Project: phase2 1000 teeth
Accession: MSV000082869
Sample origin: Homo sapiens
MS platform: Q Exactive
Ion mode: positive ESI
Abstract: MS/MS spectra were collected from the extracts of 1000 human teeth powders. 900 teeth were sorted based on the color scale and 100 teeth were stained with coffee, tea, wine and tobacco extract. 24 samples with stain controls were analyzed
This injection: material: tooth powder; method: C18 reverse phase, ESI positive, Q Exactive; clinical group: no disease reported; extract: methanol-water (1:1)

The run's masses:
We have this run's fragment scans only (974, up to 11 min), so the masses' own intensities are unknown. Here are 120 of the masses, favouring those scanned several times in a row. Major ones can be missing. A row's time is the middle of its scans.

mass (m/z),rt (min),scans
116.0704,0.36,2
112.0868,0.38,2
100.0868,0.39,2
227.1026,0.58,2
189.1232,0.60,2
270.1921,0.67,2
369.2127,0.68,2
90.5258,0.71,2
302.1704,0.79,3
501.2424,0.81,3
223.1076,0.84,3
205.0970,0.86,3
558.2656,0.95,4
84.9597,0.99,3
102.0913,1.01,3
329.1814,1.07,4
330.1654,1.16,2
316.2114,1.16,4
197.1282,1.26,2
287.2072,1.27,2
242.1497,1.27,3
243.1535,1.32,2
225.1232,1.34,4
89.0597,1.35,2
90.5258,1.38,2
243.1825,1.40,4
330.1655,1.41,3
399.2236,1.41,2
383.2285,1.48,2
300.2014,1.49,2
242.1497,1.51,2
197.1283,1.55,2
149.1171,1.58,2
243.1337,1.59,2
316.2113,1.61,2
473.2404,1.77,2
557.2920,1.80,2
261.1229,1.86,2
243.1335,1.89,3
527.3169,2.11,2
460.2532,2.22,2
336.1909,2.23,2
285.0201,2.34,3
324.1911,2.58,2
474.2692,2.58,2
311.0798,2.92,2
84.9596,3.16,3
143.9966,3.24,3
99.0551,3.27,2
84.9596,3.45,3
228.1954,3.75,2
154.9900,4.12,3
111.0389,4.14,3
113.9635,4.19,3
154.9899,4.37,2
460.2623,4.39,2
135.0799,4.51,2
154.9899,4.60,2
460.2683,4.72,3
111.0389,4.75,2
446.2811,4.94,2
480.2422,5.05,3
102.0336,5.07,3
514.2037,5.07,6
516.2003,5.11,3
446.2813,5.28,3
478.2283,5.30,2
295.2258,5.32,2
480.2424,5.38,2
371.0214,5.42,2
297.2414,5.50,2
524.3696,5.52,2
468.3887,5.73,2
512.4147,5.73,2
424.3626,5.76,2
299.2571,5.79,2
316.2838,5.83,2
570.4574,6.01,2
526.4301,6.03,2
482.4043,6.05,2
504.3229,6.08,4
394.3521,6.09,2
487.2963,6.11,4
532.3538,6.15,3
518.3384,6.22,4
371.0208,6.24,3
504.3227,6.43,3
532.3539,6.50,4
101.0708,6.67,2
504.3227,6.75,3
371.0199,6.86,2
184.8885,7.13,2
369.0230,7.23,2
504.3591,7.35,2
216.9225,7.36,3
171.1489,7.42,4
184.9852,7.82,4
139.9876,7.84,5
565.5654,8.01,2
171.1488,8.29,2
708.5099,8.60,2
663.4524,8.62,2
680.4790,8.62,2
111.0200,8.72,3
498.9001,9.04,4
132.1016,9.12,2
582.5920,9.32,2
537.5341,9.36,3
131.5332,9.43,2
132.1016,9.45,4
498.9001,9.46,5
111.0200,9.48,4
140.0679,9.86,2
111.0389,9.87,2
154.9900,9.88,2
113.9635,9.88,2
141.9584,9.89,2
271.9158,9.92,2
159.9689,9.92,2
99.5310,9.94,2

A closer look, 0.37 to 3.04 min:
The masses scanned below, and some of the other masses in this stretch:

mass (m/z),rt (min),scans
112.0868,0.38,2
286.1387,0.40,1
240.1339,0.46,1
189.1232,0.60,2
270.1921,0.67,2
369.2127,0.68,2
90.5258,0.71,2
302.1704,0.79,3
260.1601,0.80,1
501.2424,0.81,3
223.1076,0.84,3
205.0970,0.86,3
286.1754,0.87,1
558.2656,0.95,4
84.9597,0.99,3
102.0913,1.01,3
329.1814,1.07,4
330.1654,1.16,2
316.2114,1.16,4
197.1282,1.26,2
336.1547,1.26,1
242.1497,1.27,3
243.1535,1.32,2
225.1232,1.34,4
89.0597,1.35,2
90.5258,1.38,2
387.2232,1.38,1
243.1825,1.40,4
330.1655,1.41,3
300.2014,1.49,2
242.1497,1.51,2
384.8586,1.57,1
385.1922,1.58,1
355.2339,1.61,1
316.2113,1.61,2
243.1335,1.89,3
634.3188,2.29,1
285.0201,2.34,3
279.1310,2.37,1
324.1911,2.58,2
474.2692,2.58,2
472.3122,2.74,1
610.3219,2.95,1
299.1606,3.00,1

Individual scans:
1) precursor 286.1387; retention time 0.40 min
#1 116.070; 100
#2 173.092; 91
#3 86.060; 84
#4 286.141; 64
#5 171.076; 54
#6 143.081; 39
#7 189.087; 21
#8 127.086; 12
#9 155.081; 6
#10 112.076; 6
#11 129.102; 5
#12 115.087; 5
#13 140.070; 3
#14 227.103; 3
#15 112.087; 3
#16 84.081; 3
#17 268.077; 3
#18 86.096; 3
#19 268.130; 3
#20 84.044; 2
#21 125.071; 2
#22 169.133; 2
C12H20N3O5+; most likely C12H19N3O5 as [M+H]+. No structure assigned. Likely class: Carboxylic acids and derivatives.
Chance of each structure for C12H19N3O5 [M+H]+:
- O=C(NCC(=O)N1CCCC1C(=O)O)C1CC(O)CN1 (in silico), p=0.22
- not listed, p=0.78
Peak formulas, by exact mass:
- m/z 286.141 C12H20N3O5+ (precursor)
- m/z 189.087 C7H13N2O4+ (C5H7NO lost)
- m/z 173.092 C7H13N2O3+
- m/z 171.076 C7H11N2O3+
- m/z 155.081 C7H11N2O2+
- m/z 143.081 C6H11N2O2+
- m/z 129.102 C6H13N2O+
- m/z 127.086 C6H11N2O+
- m/z 116.070 C5H10NO2+
- m/z 115.087 C5H11N2O+
- m/z 112.076 C6H10NO+
- m/z 86.060 C4H8NO+

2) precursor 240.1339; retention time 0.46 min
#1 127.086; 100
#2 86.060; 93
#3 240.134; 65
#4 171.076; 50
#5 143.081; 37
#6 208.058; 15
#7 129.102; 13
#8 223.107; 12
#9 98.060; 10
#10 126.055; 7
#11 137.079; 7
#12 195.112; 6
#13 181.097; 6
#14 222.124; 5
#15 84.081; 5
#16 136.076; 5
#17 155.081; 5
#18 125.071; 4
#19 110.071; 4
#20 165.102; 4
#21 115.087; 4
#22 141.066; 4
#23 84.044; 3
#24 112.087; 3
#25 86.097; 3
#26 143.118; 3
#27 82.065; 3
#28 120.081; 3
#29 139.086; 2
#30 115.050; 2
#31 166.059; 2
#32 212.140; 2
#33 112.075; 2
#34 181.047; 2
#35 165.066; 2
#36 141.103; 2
Composition C11H18N3O3+; not identified further. Likely class: Carboxylic acids and derivatives.
Peak formulas, by exact mass:
- m/z 240.134 C11H18N3O3+ (precursor)
- m/z 223.107 C11H15N2O3+ (NH3 lost)
- m/z 222.124 C11H16N3O2+ (H2O lost)
- m/z 195.112 C10H15N2O2+ (CH3NO lost)
- m/z 181.097 C9H13N2O2+ (C2H5NO lost)
- m/z 171.076 C7H11N2O3+ (C4H7N lost)
- m/z 155.081 C7H11N2O2+ (C4H7NO lost)
- m/z 143.081 C6H11N2O2+ (C5H7NO lost)
- m/z 136.076 C8H10NO+
- m/z 129.102 C6H13N2O+
- m/z 127.086 C6H11N2O+
- m/z 126.055 C6H8NO2+
- m/z 125.071 C6H9N2O+
- m/z 110.071 C5H8N3+
- m/z 98.060 C5H8NO+
- m/z 86.060 C4H8NO+
- m/z 84.081 C5H10N+

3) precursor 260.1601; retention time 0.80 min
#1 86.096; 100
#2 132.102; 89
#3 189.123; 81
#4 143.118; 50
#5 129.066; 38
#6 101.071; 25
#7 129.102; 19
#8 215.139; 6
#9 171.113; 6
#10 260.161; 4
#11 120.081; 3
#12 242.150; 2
C11H22N3O4+; most likely C11H21N3O4 as [M+H]+. No structure assigned. Likely class: Polypeptides.
Chance of each structure for C11H21N3O4 [M+H]+:
- Ala-Gly-Leu, CC(C)CC(NC(=O)CNC(=O)C(C)N)C(=O)O, p=0.45
- Ala-Gly-Ile, CCC(C)C(NC(=O)CNC(=O)C(C)N)C(=O)O, p=0.07
- not listed, p=0.48
Peak formulas, by exact mass:
- m/z 260.161 C11H22N3O4+ (precursor)
- m/z 215.139 C10H19N2O3+ (CH3NO lost)
- m/z 189.123 C8H17N2O3+ (C3H5NO lost)
- m/z 171.113 C8H15N2O2+ (C3H7NO2 lost)
- m/z 143.118 C7H15N2O+
- m/z 132.102 C6H14NO2+
- m/z 129.102 C6H13N2O+
- m/z 129.066 C5H9N2O2+
- m/z 101.071 C4H9N2O+
- m/z 86.096 C5H12N+

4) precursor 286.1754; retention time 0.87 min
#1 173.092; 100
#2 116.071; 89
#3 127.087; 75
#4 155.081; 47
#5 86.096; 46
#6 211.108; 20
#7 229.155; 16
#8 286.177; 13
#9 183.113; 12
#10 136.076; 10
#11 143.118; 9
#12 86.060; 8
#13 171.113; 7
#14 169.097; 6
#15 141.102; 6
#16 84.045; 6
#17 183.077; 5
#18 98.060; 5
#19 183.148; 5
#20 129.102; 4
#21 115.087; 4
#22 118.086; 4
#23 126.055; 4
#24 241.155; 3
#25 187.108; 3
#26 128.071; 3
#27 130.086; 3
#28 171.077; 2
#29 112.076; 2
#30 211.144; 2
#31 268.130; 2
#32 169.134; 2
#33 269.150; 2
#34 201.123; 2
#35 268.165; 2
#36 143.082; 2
C13H24N3O4+; most likely C13H23N3O4 as [M+H]+. No structure assigned.
Chance of each structure for C13H23N3O4 [M+H]+:
- CC(C)CC(N)C(=O)NCC(=O)N1CCCC1C(=O)O, p=0.21
- Gly-Leu-Pro, CC(C)CC(NC(=O)CN)C(=O)N1CCCC1C(=O)O, p=0.12
- Ile-Gly-Pro, CCC(C)C(N)C(=O)NCC(=O)N1CCCC1C(=O)O, p=0.05
- not listed, p=0.62
Peak formulas, by exact mass:
- m/z 286.177 C13H24N3O4+ (precursor)
- m/z 229.155 C11H21N2O3+ (C2H3NO lost)
- m/z 211.108 C10H15N2O3+ (C3H9NO lost)
- m/z 183.148 C10H19N2O+
- m/z 183.113 C9H15N2O2+
- m/z 183.077 C8H11N2O3+
- m/z 173.092 C7H13N2O3+
- m/z 171.113 C8H15N2O2+
- m/z 169.097 C8H13N2O2+
- m/z 155.081 C7H11N2O2+
- m/z 143.118 C7H15N2O+
- m/z 141.102 C7H13N2O+
- m/z 136.076 C8H10NO+
- m/z 129.102 C6H13N2O+
- m/z 127.087 C6H11N2O+
- m/z 116.071 C5H10NO2+
- m/z 115.087 C5H11N2O+
- m/z 98.060 C5H8NO+
- m/z 86.096 C5H12N+
- m/z 86.060 C4H8NO+
- m/z 84.045 C4H6NO+

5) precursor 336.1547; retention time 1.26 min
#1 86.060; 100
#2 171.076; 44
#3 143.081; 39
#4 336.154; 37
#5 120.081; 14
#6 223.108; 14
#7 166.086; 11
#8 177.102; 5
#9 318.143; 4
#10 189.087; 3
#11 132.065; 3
C16H22N3O5+; most likely C16H21N3O5 as [M+H]+. No structure assigned. Likely class: Carboxylic acids and derivatives.
Chance of each structure for C16H21N3O5 [M+H]+:
- O=C(CNC(=O)C1CC(O)CN1)NC(Cc1ccccc1)C(=O)O (in silico), p=0.22
- not listed, p=0.78
Peak formulas, by exact mass:
- m/z 336.154 C16H22N3O5+ (precursor)
- m/z 318.143 C16H20N3O4+ (H2O lost)
- m/z 223.108 C11H15N2O3+
- m/z 177.102 C10H13N2O+
- m/z 171.076 C7H11N2O3+
- m/z 166.086 C9H12NO2+
- m/z 143.081 C6H11N2O2+
- m/z 120.081 C8H10N+
- m/z 86.060 C4H8NO+

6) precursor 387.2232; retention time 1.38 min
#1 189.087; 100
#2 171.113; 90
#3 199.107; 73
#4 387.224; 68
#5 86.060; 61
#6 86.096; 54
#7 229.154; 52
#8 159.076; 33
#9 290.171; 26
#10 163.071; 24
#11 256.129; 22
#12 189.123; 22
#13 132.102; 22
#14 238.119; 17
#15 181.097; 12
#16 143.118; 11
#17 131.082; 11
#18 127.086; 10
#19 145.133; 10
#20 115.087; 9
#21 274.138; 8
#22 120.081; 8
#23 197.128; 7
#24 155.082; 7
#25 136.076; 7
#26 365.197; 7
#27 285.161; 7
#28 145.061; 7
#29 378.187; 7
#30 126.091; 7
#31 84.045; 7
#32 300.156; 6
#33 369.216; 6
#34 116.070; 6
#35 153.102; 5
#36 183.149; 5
C17H31N4O6+; most likely C17H30N4O6 as [M+H]+. No structure assigned. Likely class: Polypeptides.
Peak formulas, by exact mass:
- m/z 387.224 C17H31N4O6+ (precursor)
- m/z 300.156 C13H22N3O5+ (C4H9NO lost)
- m/z 290.171 C12H24N3O5+ (C5H7NO lost)
- m/z 274.138 C11H20N3O5+
- m/z 256.129 C11H18N3O4+
- m/z 238.119 C11H16N3O3+
- m/z 229.154 C11H21N2O3+
- m/z 199.107 C9H15N2O3+
- m/z 197.128 C10H17N2O2+
- m/z 189.123 C8H17N2O3+
- m/z 189.087 C7H13N2O4+
- m/z 183.149 C10H19N2O+
- m/z 181.097 C9H13N2O2+
- m/z 171.113 C8H15N2O2+
- m/z 163.071 C5H11N2O4+
- m/z 159.076 C6H11N2O3+
- m/z 155.082 C7H11N2O2+
- m/z 153.102 C8H13N2O+
- m/z 145.133 C7H17N2O+
- m/z 145.061 C5H9N2O3+
- m/z 143.118 C7H15N2O+
- m/z 136.076 C8H10NO+
- m/z 132.102 C6H14NO2+
- m/z 131.082 C5H11N2O2+
- m/z 127.086 C6H11N2O+
- m/z 126.091 C7H12NO+
- m/z 120.081 C8H10N+
- m/z 116.070 C5H10NO2+
- m/z 115.087 C5H11N2O+
- m/z 86.096 C5H12N+
- m/z 86.060 C4H8NO+
- m/z 84.045 C4H6NO+

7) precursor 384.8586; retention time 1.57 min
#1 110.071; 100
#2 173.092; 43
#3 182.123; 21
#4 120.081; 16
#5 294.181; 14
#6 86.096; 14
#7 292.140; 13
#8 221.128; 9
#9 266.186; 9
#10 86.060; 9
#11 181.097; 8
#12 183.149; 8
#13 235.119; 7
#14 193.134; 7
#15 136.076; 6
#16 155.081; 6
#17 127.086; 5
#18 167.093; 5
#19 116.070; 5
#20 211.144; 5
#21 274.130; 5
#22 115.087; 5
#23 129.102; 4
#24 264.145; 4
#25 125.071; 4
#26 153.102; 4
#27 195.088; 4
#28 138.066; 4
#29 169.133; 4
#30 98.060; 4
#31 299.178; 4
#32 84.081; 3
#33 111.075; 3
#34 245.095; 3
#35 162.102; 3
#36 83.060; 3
By mass alone: 120.081 C8H10N+, 86.096 C5H12N+, 86.060 C4H8NO+.

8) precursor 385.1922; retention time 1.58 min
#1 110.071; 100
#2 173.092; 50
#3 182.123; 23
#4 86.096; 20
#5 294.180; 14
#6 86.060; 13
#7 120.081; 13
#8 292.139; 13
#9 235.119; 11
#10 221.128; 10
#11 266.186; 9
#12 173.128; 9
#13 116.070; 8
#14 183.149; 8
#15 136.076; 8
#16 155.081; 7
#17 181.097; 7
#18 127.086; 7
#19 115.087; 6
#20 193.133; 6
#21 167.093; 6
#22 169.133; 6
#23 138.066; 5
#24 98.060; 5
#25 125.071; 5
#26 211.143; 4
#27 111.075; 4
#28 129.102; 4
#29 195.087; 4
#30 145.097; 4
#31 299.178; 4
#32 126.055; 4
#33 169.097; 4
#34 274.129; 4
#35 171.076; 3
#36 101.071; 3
By mass alone: 173.092 C7H13N2O3+, 120.081 C8H10N+, 116.070 C5H10NO2+, 115.087 C5H11N2O+, 86.096 C5H12N+, 86.060 C4H8NO+.

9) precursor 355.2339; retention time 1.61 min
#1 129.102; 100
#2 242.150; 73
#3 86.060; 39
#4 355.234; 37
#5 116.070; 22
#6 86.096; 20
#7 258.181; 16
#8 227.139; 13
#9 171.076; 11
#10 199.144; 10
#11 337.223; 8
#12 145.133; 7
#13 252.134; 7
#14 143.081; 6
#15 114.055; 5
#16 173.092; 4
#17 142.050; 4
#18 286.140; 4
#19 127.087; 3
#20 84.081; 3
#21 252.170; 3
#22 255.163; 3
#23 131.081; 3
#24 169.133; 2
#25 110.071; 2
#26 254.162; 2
C17H31N4O4+; most likely C17H30N4O4 as [M+H]+. No structure assigned. Likely class: Carboxylic acids and derivatives.
Peak formulas, by exact mass:
- m/z 355.234 C17H31N4O4+ (precursor)
- m/z 337.223 C17H29N4O3+ (H2O lost)
- m/z 258.181 C12H24N3O3+ (C5H7NO lost)
- m/z 252.134 C12H18N3O3+
- m/z 242.150 C11H20N3O3+
- m/z 227.139 C11H19N2O3+
- m/z 199.144 C10H19N2O2+
- m/z 173.092 C7H13N2O3+
- m/z 171.076 C7H11N2O3+
- m/z 145.133 C7H17N2O+
- m/z 143.081 C6H11N2O2+
- m/z 142.050 C6H8NO3+
- m/z 129.102 C6H13N2O+
- m/z 116.070 C5H10NO2+
- m/z 114.055 C5H8NO2+
- m/z 86.096 C5H12N+
- m/z 86.060 C4H8NO+

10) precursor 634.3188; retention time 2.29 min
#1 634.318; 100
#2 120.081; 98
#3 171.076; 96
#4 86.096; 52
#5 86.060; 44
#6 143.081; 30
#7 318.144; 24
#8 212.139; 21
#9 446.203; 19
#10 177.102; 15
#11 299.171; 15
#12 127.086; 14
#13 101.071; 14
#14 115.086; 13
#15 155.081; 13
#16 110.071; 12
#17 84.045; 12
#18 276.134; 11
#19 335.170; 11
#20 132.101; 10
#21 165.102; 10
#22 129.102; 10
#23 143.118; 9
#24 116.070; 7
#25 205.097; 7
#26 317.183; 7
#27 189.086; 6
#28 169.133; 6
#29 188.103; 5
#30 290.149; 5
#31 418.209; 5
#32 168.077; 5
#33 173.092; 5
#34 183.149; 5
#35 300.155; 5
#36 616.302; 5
C29H44N7O9+; most likely C29H43N7O9 as [M+H]+. No structure assigned. Likely class: Polypeptides.
Peak formulas, by exact mass:
- m/z 634.318 C29H44N7O9+ (precursor)
- m/z 446.203 C21H28N5O6+
- m/z 317.183 C13H25N4O5+
- m/z 290.149 C15H20N3O3+
- m/z 276.134 C14H18N3O3+
- m/z 212.139 C10H18N3O2+
- m/z 205.097 C11H13N2O2+
- m/z 189.086 C7H13N2O4+
- m/z 188.103 C7H14N3O3+
- m/z 183.149 C10H19N2O+
- m/z 177.102 C10H13N2O+
- m/z 173.092 C7H13N2O3+
- m/z 171.076 C7H11N2O3+
- m/z 169.133 C9H17N2O+
- m/z 168.077 C7H10N3O2+
- m/z 165.102 C9H13N2O+
- m/z 155.081 C7H11N2O2+
- m/z 143.118 C7H15N2O+
- m/z 143.081 C6H11N2O2+
- m/z 132.101 C6H14NO2+
- m/z 129.102 C6H13N2O+
- m/z 127.086 C6H11N2O+
- m/z 120.081 C8H10N+
- m/z 116.070 C5H10NO2+
- m/z 115.086 C5H11N2O+
- m/z 110.071 C5H8N3+
- m/z 101.071 C4H9N2O+
- m/z 86.096 C5H12N+
- m/z 86.060 C4H8NO+
- m/z 84.045 C4H6NO+

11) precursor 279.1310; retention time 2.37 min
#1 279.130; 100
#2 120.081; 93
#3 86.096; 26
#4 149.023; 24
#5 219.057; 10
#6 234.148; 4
Composition C12H20N2NaO4+; not identified further. Likely class: Carboxylic acids and derivatives. This ion alone may not settle the call.
Peak formulas, by exact mass:
- m/z 279.130 C12H20N2NaO4+ (precursor)
- m/z 149.023 C8H5O3+
- m/z 120.081 C8H10N+
- m/z 86.096 C5H12N+

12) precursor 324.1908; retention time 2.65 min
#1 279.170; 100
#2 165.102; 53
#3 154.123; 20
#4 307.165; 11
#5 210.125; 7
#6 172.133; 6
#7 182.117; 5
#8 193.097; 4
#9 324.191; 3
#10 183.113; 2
Tentative composition C16H26N3O4+.
Peak formulas, by exact mass:
- m/z 324.191 C16H26N3O4+ (precursor)
- m/z 307.165 C16H23N2O4+ (NH3 lost)
- m/z 279.170 C15H23N2O3+ (CH3NO lost)
- m/z 182.117 C10H16NO2+
- m/z 172.133 C9H18NO2+
- m/z 165.102 C9H13N2O+
- m/z 154.123 C9H16NO+

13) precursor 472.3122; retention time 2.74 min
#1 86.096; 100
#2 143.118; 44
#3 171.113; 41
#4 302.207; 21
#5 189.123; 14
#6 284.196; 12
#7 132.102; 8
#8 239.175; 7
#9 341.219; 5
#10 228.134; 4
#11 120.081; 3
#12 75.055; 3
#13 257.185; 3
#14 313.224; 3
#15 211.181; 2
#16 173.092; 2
C22H42N5O6+; most likely C22H41N5O6 as [M+H]+. No structure assigned.
Chance of each structure for C22H41N5O6 [M+H]+:
- CC(C)CC(NC(=O)CNC(=O)C(CC(C)C)NC(=O)C(CC(C)C)NC(=O)CN)C(=O)O (in silico), p=0.11
- not listed, p=0.89
Peak formulas, by exact mass:
- m/z 341.219 C16H29N4O4+
- m/z 302.207 C14H28N3O4+
- m/z 284.196 C14H26N3O3+
- m/z 239.175 C13H23N2O2+
- m/z 189.123 C8H17N2O3+
- m/z 171.113 C8H15N2O2+
- m/z 143.118 C7H15N2O+
- m/z 132.102 C6H14NO2+
- m/z 86.096 C5H12N+

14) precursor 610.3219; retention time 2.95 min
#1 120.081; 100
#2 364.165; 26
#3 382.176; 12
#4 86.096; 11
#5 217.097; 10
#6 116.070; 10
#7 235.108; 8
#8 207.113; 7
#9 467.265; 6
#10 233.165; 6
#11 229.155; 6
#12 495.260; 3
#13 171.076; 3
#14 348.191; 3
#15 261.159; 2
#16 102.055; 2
C32H44N5O7+; most likely C32H43N5O7 as [M+H]+. No structure assigned. Likely class: Polypeptides.
Chance of each structure for C32H43N5O7 [M+H]+:
- CC(C)CC(NC(=O)C(Cc1ccccc1)NC(=O)C(CO)NC(=O)C(N)Cc1ccccc1)C(=O)N1CCCC1C(=O)O (in silico), p=0.14
- CCC(C)C(NC(=O)C(Cc1ccccc1)NC(=O)C(CO)NC(=O)C(N)Cc1ccccc1)C(=O)N1CCCC1C(=O)O (in silico), p=0.10
- not listed, p=0.76
Peak formulas, by exact mass:
- m/z 467.265 C26H35N4O4+
- m/z 382.176 C21H24N3O4+
- m/z 364.165 C21H22N3O3+
- m/z 235.108 C12H15N2O3+
- m/z 233.165 C14H21N2O+
- m/z 229.155 C11H21N2O3+
- m/z 217.097 C12H13N2O2+
- m/z 207.113 C11H15N2O2+
- m/z 120.081 C8H10N+
- m/z 116.070 C5H10NO2+
- m/z 86.096 C5H12N+

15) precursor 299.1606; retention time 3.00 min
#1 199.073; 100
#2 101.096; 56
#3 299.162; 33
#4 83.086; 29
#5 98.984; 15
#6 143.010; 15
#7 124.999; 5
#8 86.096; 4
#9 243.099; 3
Level 3: C12H27O6P | [M+H]+ | Bis(2-butoxyethyl) hydrogen phosphate or isomer | CCCCOCCOP(=O)(O)OCCOCCCC.
Peak formulas, by exact mass:
- m/z 299.162 C12H28O6P+ (precursor)
- m/z 243.099 C8H20O6P+ (C4H8 lost)
- m/z 199.073 C6H16O5P+
- m/z 143.010 C2H8O5P+
- m/z 101.096 C6H13O+
- m/z 98.984 H4O4P+
- m/z 83.086 C6H11+

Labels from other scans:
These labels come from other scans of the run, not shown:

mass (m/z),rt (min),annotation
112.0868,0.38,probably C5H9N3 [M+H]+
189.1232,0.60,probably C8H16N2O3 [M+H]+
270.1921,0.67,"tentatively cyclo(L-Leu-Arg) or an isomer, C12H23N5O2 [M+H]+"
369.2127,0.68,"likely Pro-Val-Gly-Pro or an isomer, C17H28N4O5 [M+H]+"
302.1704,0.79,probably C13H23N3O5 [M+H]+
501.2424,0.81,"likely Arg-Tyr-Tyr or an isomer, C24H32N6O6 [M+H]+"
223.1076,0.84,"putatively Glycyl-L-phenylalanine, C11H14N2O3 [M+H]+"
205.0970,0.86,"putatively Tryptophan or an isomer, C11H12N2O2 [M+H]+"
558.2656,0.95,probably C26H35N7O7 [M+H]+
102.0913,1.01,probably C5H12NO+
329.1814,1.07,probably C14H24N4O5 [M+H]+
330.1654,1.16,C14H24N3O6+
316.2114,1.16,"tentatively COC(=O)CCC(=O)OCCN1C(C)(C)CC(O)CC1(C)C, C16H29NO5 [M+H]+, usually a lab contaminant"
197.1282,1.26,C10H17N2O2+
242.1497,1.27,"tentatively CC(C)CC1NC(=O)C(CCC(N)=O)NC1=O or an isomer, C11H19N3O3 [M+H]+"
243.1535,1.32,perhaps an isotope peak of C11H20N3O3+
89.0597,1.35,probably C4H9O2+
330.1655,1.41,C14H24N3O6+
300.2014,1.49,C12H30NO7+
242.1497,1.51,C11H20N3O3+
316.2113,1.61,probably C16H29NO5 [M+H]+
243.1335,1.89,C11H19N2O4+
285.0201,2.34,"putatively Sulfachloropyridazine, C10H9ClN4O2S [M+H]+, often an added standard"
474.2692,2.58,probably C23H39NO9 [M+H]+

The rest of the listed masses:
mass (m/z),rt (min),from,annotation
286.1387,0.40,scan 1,probably C12H19N3O5 [M+H]+
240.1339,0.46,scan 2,C11H18N3O3+
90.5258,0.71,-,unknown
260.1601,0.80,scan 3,probably C11H21N3O4 [M+H]+
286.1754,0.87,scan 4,probably C13H23N3O4 [M+H]+
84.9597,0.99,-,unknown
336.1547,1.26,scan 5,probably C16H21N3O5 [M+H]+
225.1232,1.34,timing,probably [M+H-NH3]+ of the molecule that gives 242.1497 (tentatively CC(C)CC1NC(=O)C(CCC(N)=O)NC1=O or an isomer)
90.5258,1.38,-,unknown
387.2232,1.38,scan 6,probably C17H30N4O6 [M+H]+
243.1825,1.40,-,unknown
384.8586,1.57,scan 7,unknown
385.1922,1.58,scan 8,unknown
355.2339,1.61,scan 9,probably C17H30N4O4 [M+H]+
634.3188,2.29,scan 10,probably C29H43N7O9 [M+H]+
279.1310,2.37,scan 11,probably C12H20N2NaO4+
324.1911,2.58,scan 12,tentatively C16H26N3O4+
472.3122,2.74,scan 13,probably C22H41N5O6 [M+H]+
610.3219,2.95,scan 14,probably C32H43N5O7 [M+H]+
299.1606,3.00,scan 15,"tentatively Bis(2-butoxyethyl) hydrogen phosphate or an isomer, C12H27O6P [M+H]+, usually a lab contaminant"

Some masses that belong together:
- At 1.27 min, 2 masses probably come from one molecule, tentatively CC(C)CC1NC(=O)C(CCC(N)=O)NC1=O or an isomer (C11H19N3O3): 242.1497 [M+H]+ and 225.1232 [M+H-NH3]+.